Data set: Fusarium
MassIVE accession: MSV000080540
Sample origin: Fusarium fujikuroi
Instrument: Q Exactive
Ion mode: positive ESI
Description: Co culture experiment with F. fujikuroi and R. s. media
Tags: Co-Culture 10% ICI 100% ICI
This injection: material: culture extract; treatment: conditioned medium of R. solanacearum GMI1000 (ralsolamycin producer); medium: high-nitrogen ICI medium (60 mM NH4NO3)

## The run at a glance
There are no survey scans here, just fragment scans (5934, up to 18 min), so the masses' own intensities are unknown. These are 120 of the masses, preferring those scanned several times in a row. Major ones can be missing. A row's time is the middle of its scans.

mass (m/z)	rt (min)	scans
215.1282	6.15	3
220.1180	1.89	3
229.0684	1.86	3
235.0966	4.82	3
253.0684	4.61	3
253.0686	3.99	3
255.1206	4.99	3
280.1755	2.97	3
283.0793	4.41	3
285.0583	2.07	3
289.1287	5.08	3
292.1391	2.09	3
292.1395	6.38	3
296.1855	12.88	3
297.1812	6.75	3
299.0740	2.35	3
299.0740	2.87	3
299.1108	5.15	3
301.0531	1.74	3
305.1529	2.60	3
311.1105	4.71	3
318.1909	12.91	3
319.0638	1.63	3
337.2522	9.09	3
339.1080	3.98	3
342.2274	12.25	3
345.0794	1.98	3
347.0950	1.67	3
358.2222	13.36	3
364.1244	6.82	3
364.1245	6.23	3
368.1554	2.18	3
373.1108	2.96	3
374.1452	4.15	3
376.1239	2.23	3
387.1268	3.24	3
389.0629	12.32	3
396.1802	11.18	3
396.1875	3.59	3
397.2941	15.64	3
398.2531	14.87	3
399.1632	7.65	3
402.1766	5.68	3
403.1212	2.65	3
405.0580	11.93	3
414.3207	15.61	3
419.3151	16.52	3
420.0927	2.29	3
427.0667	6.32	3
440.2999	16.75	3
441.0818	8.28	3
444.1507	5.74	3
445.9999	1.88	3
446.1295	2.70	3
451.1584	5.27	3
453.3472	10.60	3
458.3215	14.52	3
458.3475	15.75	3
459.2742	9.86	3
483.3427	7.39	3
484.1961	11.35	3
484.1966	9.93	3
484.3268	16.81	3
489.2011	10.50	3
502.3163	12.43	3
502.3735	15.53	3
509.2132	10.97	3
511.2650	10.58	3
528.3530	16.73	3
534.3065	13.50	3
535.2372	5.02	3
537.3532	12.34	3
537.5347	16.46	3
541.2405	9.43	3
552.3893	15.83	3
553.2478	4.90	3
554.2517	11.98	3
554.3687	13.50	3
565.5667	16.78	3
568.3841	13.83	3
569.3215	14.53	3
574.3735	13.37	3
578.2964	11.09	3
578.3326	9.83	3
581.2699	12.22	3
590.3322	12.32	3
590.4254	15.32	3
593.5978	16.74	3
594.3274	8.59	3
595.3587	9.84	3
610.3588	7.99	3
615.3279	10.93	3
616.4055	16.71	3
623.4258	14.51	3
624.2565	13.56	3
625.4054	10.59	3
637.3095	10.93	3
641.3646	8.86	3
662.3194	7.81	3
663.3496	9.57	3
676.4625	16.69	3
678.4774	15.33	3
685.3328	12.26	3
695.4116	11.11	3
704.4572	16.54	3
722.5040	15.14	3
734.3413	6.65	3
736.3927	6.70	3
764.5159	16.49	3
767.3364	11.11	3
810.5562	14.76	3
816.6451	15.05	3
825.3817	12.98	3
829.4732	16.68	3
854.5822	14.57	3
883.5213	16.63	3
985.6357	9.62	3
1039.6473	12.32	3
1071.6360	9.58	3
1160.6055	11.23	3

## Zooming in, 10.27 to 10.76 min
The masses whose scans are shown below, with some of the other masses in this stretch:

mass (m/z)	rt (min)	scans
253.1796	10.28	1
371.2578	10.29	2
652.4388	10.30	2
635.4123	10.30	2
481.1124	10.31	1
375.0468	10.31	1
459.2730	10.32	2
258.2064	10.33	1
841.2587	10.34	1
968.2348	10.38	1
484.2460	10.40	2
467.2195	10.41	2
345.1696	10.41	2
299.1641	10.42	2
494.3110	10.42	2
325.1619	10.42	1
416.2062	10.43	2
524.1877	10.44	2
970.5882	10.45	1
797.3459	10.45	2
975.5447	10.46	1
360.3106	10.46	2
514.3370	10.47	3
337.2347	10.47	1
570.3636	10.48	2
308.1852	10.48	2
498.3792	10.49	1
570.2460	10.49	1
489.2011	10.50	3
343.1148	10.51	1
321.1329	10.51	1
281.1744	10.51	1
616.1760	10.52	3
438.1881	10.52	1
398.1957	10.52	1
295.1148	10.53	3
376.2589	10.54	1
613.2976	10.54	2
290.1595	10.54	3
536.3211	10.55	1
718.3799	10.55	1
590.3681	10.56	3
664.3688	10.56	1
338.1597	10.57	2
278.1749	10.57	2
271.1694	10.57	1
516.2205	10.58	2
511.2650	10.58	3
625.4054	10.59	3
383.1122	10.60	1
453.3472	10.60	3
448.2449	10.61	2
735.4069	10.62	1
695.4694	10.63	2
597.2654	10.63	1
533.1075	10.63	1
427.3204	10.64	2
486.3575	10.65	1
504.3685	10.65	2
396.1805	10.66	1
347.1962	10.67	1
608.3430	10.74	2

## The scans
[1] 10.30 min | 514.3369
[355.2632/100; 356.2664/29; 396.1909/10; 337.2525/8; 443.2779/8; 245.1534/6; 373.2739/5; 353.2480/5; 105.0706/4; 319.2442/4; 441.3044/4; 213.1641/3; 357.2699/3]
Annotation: Ion C27H48NO8+, likely [M+NH4]+ of C27H44O8; structure open. Confidence 0.81. Class: Steroids and steroid derivatives.
Ranked candidates for C27H44O8 [M+NH4]+: CC(CCC(=O)OC(=O)C(O)CO)C1CCC2C3C(O)CC4CC(O)CCC4(C)C3CC(O)C12C, p=9%; CC(CCC(=O)O)C1CCC2C3C(O)CC4CC(OC(=O)OCCO)CCC4(C)C3CC(O)C12C (in silico), p=4%; none of these, p=87%
Peak assignments: 105.0706 = C8H9+; 245.1534 = C16H21O2+; 337.2525 = C24H33O+; 353.2480 = C24H33O2+; 355.2632 = C24H35O2+; 373.2739 = C24H37O3+

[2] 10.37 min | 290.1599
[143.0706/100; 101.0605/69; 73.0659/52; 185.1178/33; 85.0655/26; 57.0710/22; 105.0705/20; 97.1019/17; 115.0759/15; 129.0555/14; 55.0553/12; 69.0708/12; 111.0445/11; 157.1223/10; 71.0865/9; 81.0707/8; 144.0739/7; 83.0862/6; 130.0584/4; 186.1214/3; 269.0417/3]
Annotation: Ion C13H24NO6+, likely [M+NH4]+ of C13H20O6; structure open. Confidence 0.95.
Peak assignments: 55.0553 = C4H7+; 57.0710 = C4H9+; 69.0708 = C5H9+; 71.0865 = C5H11+; 73.0659 = C4H9O+; 81.0707 = C6H9+; 83.0862 = C6H11+; 85.0655 = C5H9O+; 97.1019 = C7H13+; 101.0605 = C5H9O2+; 105.0705 = C8H9+; 111.0445 = C6H7O2+; 115.0759 = C6H11O2+; 129.0555 = C6H9O3+; 157.1223 = C9H17O2+; 185.1178 = C10H17O3+

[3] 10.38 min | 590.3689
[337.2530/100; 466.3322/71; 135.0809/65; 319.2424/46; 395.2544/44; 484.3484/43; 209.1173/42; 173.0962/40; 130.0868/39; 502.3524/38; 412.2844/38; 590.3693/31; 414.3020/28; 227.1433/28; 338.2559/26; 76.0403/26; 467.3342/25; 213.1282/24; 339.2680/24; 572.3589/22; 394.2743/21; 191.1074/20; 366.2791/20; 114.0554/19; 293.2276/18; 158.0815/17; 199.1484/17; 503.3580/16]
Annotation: The ion is C33H52NO8+. Confidence 0.94. Class: Steroids and steroid derivatives.
Peak assignments: 76.0403 = C2H6NO2+; 114.0554 = C5H8NO2+; 130.0868 = C6H12NO2+; 135.0809 = C9H11O+; 158.0815 = C7H12NO3+; 173.0962 = C12H13O+; 191.1074 = C12H15O2+; 199.1484 = C15H19+; 209.1173 = C12H17O3+; 213.1282 = C15H17O+; 227.1433 = C16H19O+; 293.2276 = C22H29+; 319.2424 = C24H31+; 337.2530 = C24H33O+; 339.2680 = C24H35O+; 366.2791 = C25H36NO+; 394.2743 = C26H36NO2+; 412.2844 = C26H38NO3+; 414.3020 = C26H40NO3+; 466.3322 = C30H44NO3+; 572.3589 = C33H50NO7+ (loss of H2O); 590.3693 = C33H52NO8+ (precursor)

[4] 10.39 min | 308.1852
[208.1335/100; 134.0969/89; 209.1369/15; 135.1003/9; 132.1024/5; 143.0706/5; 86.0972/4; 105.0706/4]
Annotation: Ion C17H26NO4+, likely [M+H]+ of C17H25NO4; structure open. Confidence 0.99. Class: Carboxylic acids and derivatives.
Peak assignments: 86.0972 = C5H12N+; 132.1024 = C6H14NO2+; 134.0969 = C9H12N+; 208.1335 = C12H18NO2+

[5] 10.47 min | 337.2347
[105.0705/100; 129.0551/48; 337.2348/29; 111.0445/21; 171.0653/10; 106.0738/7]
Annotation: Low-mass fragments fit 129.0551 C6H9O3+, 111.0445 C6H7O2+, 105.0705 C8H9+. Ranked ion formulas (unconfirmed): C18H34NaO4+, score 0.21. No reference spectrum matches.

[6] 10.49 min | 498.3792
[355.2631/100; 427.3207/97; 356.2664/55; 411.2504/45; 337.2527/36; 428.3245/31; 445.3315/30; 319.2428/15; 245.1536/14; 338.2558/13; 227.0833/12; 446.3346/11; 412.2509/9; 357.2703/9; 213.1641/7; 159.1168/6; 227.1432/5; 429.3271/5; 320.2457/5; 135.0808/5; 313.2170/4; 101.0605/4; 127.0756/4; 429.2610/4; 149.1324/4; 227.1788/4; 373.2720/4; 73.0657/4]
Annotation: The ion is C28H52NO6+. Some main peaks are unassigned, so the spectrum may be mixed.

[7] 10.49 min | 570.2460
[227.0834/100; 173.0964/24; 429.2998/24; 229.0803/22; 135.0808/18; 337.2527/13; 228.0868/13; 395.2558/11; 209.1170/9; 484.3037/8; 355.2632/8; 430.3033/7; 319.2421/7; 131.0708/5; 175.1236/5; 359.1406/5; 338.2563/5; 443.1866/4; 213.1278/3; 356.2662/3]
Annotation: Low-mass fragments fit 135.0808 C9H11O+, 131.0708 C6H11O3+. No confident formula. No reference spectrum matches.

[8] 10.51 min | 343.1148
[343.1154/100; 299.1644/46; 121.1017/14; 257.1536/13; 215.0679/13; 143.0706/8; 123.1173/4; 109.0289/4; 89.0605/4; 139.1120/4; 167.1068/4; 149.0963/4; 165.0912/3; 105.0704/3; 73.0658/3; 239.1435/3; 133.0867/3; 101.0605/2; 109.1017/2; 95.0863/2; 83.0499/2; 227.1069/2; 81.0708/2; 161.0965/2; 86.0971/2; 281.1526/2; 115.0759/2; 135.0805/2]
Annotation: Ion formula probably C17H20NaO6+. This ion alone may not settle the call.

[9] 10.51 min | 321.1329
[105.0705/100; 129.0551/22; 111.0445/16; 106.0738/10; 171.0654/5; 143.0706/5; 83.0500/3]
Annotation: Ion C17H21O6+, likely [M+H]+ of C17H20O6; structure open. Confidence 0.77.
Peak assignments: 105.0705 = C8H9+; 111.0445 = C6H7O2+; 129.0551 = C6H9O3+; 171.0654 = C8H11O4+

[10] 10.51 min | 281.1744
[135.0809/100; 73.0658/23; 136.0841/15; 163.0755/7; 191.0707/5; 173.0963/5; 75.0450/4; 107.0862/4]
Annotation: The ion is C16H25O4+. Confidence 1.00.
Peak assignments: 73.0658 = C4H9O+; 75.0450 = C3H7O2+; 135.0809 = C9H11O+; 163.0755 = C10H11O2+

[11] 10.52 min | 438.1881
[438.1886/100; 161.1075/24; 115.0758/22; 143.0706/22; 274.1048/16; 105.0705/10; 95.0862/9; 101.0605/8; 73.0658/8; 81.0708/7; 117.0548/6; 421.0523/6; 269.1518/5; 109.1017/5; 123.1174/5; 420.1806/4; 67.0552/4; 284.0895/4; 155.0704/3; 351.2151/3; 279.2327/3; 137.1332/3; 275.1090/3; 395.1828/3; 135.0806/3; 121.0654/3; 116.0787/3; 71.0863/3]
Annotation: Ion C23H29NNaO6+, likely [M+Na]+ of C23H29NO6; structure open. A better scan would help confirm this. Confidence 0.92.
Ranked candidates for C23H29NO6 [M+Na]+: CC=C(C=C(C)C=C(C)C=CC=C(C)C(=O)C1C(=O)NC2(O)CCOC12)C(=O)OC, p=32%; none of these, p=68%
Peak assignments: 67.0552 = C5H7+; 71.0863 = C5H11+; 73.0658 = C4H9O+; 81.0708 = C6H9+; 95.0862 = C7H11+; 101.0605 = C5H9O2+; 105.0705 = C8H9+; 109.1017 = C8H13+; 115.0758 = C6H11O2+; 117.0548 = C5H9O3+; 121.0654 = C8H9O+; 123.1174 = C9H15+; 135.0806 = C9H11O+; 137.1332 = C10H17+; 155.0704 = C8H11O3+; 269.1518 = C16H22NaO2+; 274.1048 = C13H17NNaO4+; 284.0895 = C14H15NNaO4+; 395.1828 = C22H28NaO5+ (loss of HNCO); 420.1806 = C23H27NNaO5+ (loss of H2O); 438.1886 = C23H29NNaO6+ (precursor)

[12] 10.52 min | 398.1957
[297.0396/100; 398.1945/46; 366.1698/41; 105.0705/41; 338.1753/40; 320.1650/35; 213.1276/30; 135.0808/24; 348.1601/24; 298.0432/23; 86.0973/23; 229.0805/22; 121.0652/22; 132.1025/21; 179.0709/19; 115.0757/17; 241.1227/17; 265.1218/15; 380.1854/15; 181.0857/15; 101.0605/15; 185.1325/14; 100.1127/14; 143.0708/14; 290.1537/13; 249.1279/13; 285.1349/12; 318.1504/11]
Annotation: Ion formula probably C23H28NO5+. Confidence 0.74.
Ranked candidates for C23H27NO5 [M+H]+: Daphnicyclidin F, COC(=O)C1=C2CCOC3=C2C2=C1C(=O)C1(O)CC4N(CC1C)CC(CC3)C24C, p=8%; COC(=O)C1=C2CCOC3=C2C2=C1C(=O)C(O)C1C(C)CN4CC(CC3)C2(C)C14, p=3%; none of these, p=89%
Peak assignments: 86.0973 = C5H12N+; 100.1127 = C6H14N+; 101.0605 = C5H9O2+; 105.0705 = C8H9+; 115.0757 = C6H11O2+; 121.0652 = C8H9O+; 132.1025 = C6H14NO2+; 135.0808 = C9H11O+; 179.0709 = C10H11O3+; 181.0857 = C10H13O3+; 185.1325 = C14H17+; 213.1276 = C15H17O+; 241.1227 = C16H17O2+; 249.1279 = C18H17O+; 290.1537 = C20H20NO+; 318.1504 = C21H20NO2+; 320.1650 = C21H22NO2+ (loss of C2H6O3); 338.1753 = C21H24NO3+ (loss of C2H4O2); 348.1601 = C22H22NO3+; 366.1698 = C22H24NO4+ (loss of CH4O); 380.1854 = C23H26NO4+ (loss of H2O); 398.1945 = C23H28NO5+ (precursor)

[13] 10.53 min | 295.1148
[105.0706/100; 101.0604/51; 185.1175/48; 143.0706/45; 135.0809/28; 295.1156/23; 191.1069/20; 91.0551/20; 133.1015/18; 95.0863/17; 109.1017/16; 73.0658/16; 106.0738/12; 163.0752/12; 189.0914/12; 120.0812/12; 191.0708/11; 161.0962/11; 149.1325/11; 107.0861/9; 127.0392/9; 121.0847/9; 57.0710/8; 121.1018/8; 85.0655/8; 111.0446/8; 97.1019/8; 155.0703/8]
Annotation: Low-mass fragments fit 135.0809 C9H11O+, 133.1015 C10H13+, 127.0392 C6H7O3+, 121.1018 C9H13+, 111.0446 C6H7O2+, 109.1017 C8H13+, 107.0861 C8H11+, 105.0706 C8H9+, 101.0604 C5H9O2+, 97.1019 C7H13+, 95.0863 C7H11+, 91.0551 C7H7+, 85.0655 C5H9O+, 73.0658 C4H9O+. Possible markers: 91.0551 (benzyl or tropylium). Ranked ion formulas (unconfirmed): C13H20NaO6+, score 0.12. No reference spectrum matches.

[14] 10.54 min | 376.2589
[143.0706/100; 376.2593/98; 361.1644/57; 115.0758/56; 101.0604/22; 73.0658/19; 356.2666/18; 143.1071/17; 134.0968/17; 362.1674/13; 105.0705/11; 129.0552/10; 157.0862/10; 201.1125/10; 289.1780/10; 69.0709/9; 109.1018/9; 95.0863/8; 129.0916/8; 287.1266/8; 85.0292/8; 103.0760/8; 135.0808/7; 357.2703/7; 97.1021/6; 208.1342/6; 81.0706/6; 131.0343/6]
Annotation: Ion C21H34N3O3+, likely [M+H]+ of C21H33N3O3; structure open. A better scan would help confirm this. Confidence 0.76.
Ranked candidates for C21H33N3O3 [M+H]+: CC(C)(C)C(=O)Nc1cc(NC(=O)C(C)(C)C)cc(NC(=O)C(C)(C)C)c1, p=14%; none of these, p=86%
Peak assignments: 69.0709 = C5H9+; 73.0658 = C4H9O+; 81.0706 = C6H9+; 85.0292 = C4H5O2+; 95.0863 = C7H11+; 97.1021 = C7H13+; 101.0604 = C5H9O2+; 103.0760 = C5H11O2+; 105.0705 = C8H9+; 109.1018 = C8H13+; 115.0758 = C6H11O2+; 129.0552 = C6H9O3+; 129.0916 = C7H13O2+; 134.0968 = C9H12N+; 135.0808 = C9H11O+; 143.1071 = C8H15O2+; 157.0862 = C8H13O3+; 208.1342 = C12H18NO2+; 376.2593 = C21H34N3O3+ (precursor)

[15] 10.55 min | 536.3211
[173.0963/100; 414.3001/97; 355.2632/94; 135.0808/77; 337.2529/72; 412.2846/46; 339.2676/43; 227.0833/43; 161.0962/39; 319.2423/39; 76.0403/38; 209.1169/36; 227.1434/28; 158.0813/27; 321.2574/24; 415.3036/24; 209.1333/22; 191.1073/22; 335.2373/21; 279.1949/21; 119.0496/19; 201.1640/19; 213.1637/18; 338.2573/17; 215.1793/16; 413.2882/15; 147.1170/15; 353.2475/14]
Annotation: Low-mass fragments fit 147.1170 C11H15+, 135.0808 C9H11O+. No confident formula. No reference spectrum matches.

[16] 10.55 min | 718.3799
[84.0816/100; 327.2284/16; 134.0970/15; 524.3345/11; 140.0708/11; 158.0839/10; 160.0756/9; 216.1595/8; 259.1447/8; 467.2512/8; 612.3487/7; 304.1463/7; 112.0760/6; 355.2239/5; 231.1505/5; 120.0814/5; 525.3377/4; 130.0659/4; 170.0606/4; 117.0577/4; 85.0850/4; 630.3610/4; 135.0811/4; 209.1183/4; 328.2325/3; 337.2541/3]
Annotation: Low-mass fragments fit 134.0970 C9H12N+, 120.0814 C8H10N+, 112.0760 C6H10NO+, 84.0816 C5H10N+. Possible markers: 84.0816 (lysine or pipecolate immonium). No confident formula. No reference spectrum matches.

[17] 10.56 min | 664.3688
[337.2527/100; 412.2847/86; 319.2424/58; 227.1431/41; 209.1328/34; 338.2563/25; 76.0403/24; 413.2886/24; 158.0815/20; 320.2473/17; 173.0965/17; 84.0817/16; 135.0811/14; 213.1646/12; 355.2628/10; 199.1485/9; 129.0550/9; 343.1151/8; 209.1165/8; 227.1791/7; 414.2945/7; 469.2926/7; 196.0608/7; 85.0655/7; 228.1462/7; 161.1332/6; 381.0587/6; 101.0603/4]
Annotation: Low-mass fragments fit 161.1332 C12H17+, 158.0815 C7H12NO3+, 135.0811 C9H11O+, 129.0550 C6H9O3+, 85.0655 C5H9O+, 84.0817 C5H10N+. Possible markers: 84.0817 (lysine or pipecolate immonium). No confident formula. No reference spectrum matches.

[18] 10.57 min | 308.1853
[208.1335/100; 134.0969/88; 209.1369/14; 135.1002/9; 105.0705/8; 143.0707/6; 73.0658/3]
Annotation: Ion C17H26NO4+, likely [M+H]+ of C17H25NO4; structure open. Confidence 0.99. Class: Carboxylic acids and derivatives.
Peak assignments: 105.0705 = C8H9+; 134.0969 = C9H12N+; 208.1335 = C12H18NO2+

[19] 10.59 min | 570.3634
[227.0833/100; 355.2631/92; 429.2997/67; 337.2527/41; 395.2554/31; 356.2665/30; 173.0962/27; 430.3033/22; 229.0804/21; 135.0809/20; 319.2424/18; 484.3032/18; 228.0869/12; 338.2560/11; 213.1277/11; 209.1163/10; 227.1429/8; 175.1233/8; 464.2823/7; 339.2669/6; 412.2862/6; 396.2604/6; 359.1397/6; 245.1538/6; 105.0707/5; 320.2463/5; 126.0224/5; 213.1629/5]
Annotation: Low-mass fragments fit 135.0809 C9H11O+, 105.0707 C8H9+. No confident formula. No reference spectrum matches.

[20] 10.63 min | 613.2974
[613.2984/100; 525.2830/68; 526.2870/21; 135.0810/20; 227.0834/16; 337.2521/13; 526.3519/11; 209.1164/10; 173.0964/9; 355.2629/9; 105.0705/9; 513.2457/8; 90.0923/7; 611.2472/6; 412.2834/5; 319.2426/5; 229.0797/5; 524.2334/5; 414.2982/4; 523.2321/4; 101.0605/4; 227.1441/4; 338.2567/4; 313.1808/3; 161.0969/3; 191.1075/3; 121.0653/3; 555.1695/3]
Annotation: Low-mass fragments fit 135.0810 C9H11O+, 105.0705 C8H9+, 101.0605 C5H9O2+, 90.0923 C4H12NO+. No confident formula. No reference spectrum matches.

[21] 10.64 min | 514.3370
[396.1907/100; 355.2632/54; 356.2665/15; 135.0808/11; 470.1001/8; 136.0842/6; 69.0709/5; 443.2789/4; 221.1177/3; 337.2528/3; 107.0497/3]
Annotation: Ion formula probably C27H48NO8+. This ion alone may not settle the call. Some main peaks are unassigned, so the spectrum may be mixed.

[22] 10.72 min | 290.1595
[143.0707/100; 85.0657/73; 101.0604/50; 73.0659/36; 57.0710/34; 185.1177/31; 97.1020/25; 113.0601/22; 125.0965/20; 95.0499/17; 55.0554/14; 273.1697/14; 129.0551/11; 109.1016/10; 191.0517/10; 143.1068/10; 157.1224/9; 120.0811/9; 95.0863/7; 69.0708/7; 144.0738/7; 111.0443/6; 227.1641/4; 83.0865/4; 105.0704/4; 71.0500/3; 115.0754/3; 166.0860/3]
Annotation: Ion C13H24NO6+, likely [M+NH4]+ of C13H20O6; structure open. Confidence 0.82.
Peak assignments: 55.0554 = C4H7+; 57.0710 = C4H9+; 69.0708 = C5H9+; 73.0659 = C4H9O+; 83.0865 = C6H11+; 85.0657 = C5H9O+; 95.0499 = C6H7O+; 95.0863 = C7H11+; 97.1020 = C7H13+; 101.0604 = C5H9O2+; 105.0704 = C8H9+; 109.1016 = C8H13+; 111.0443 = C6H7O2+; 113.0601 = C6H9O2+; 125.0965 = C8H13O+; 129.0551 = C6H9O3+; 143.1068 = C8H15O2+; 157.1224 = C9H17O2+; 185.1177 = C10H17O3+

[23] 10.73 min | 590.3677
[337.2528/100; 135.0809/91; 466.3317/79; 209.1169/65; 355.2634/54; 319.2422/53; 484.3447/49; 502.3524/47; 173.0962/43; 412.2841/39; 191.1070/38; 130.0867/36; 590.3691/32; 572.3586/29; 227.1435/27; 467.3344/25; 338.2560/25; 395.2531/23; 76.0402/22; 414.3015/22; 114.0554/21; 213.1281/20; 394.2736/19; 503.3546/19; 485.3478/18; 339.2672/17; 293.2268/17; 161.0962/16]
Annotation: Ion C33H52NO8+, likely [M+H]+ of C33H51NO8; structure open. Confidence 0.86. Class: Steroids and steroid derivatives.
Ranked candidates for C33H51NO8 [M+H]+: CC(CCC(=O)NCC(=O)O)C1CCC2C3C(=O)CC4CC(OC(=O)CCCCCC(=O)O)CCC4(C)C3CCC12C (in silico), p=10%; none of these, p=90%
Peak assignments: 76.0402 = C2H6NO2+; 114.0554 = C5H8NO2+; 130.0867 = C6H12NO2+; 135.0809 = C9H11O+; 161.0962 = C11H13O+; 173.0962 = C12H13O+; 191.1070 = C12H15O2+; 213.1281 = C15H17O+; 227.1435 = C16H19O+; 293.2268 = C22H29+; 319.2422 = C24H31+; 337.2528 = C24H33O+; 355.2634 = C24H35O2+; 394.2736 = C26H36NO2+; 412.2841 = C23H40O6+•; 414.3015 = C26H40NO3+; 466.3317 = C30H44NO3+; 484.3447 = C30H46NO4+; 572.3586 = C33H50NO7+ (loss of H2O); 590.3691 = C33H52NO8+ (precursor)

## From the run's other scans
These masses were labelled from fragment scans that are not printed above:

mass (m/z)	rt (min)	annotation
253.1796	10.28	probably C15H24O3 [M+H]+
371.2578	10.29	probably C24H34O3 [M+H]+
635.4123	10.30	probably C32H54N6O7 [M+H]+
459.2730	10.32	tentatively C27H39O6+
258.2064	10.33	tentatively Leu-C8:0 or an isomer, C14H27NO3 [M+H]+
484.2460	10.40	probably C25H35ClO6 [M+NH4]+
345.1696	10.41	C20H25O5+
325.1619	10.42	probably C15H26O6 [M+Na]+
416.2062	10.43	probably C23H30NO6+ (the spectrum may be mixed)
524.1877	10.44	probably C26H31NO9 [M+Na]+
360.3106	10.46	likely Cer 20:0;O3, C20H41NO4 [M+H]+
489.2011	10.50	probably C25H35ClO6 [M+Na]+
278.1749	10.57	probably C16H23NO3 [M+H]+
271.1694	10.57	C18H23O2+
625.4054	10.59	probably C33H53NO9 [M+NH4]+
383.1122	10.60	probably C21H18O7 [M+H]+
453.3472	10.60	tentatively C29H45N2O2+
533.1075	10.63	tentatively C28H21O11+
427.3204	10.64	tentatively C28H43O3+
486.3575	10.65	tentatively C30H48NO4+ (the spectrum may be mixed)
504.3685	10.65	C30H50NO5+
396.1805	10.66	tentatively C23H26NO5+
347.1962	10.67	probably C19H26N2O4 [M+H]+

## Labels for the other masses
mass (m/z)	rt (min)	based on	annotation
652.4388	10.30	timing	probably [M+NH4]+ of the molecule that gives 635.4123 (C32H54N6O7)
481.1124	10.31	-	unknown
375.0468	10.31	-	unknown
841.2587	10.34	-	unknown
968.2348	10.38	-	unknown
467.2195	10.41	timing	probably [M+H]+ of the molecule that gives 484.2460 (C25H35ClO6)
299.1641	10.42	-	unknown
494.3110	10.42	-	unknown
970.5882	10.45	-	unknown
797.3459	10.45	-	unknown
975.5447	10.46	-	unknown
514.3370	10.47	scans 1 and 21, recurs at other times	probably C27H44O8 [M+NH4]+ (perhaps background, or a peak's tail)
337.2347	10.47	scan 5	unknown
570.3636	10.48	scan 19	unknown
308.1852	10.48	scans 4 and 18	probably C17H25NO4 [M+H]+
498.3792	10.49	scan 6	probably C28H52NO6+ (the spectrum may be mixed)
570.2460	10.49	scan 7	unknown
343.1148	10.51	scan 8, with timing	probably [M+Na]+ of the molecule that gives 321.1329 (C17H20O6)
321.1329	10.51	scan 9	probably C17H20O6 [M+H]+
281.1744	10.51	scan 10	C16H25O4+
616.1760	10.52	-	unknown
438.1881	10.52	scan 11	probably C23H29NO6 [M+Na]+
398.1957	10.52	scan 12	tentatively C23H28NO5+
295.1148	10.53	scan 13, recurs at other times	unknown (perhaps background, or a peak's tail)
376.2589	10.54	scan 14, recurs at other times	probably C21H33N3O3 [M+H]+ (perhaps background, or a peak's tail)
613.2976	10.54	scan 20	unknown
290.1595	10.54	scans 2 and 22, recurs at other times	probably C13H20O6 [M+NH4]+ (perhaps background, or a peak's tail)
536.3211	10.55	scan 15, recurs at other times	unknown (perhaps background, or a peak's tail)
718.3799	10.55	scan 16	unknown
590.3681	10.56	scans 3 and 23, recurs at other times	probably C33H51NO8 [M+H]+ (perhaps background, or a peak's tail)
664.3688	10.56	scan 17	unknown
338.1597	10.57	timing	probably [M+NH4]+ of the molecule that gives 321.1329 (C17H20O6)
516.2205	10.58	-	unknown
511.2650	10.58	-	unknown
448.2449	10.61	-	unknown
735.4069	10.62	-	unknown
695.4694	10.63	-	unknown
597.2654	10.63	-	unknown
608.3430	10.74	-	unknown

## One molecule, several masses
- At 10.30 min, 2 masses probably come from one molecule, C32H54N6O7: 635.4123 [M+H]+ and 652.4388 [M+NH4]+.
- At 10.40 min, 2 masses probably come from one molecule, C25H35ClO6: 484.2460 [M+NH4]+ and 467.2195 [M+H]+.
- At 10.51 min, 3 masses probably come from one molecule, C17H20O6: 321.1329 [M+H]+, 343.1148 [M+Na]+ and 338.1597 [M+NH4]+.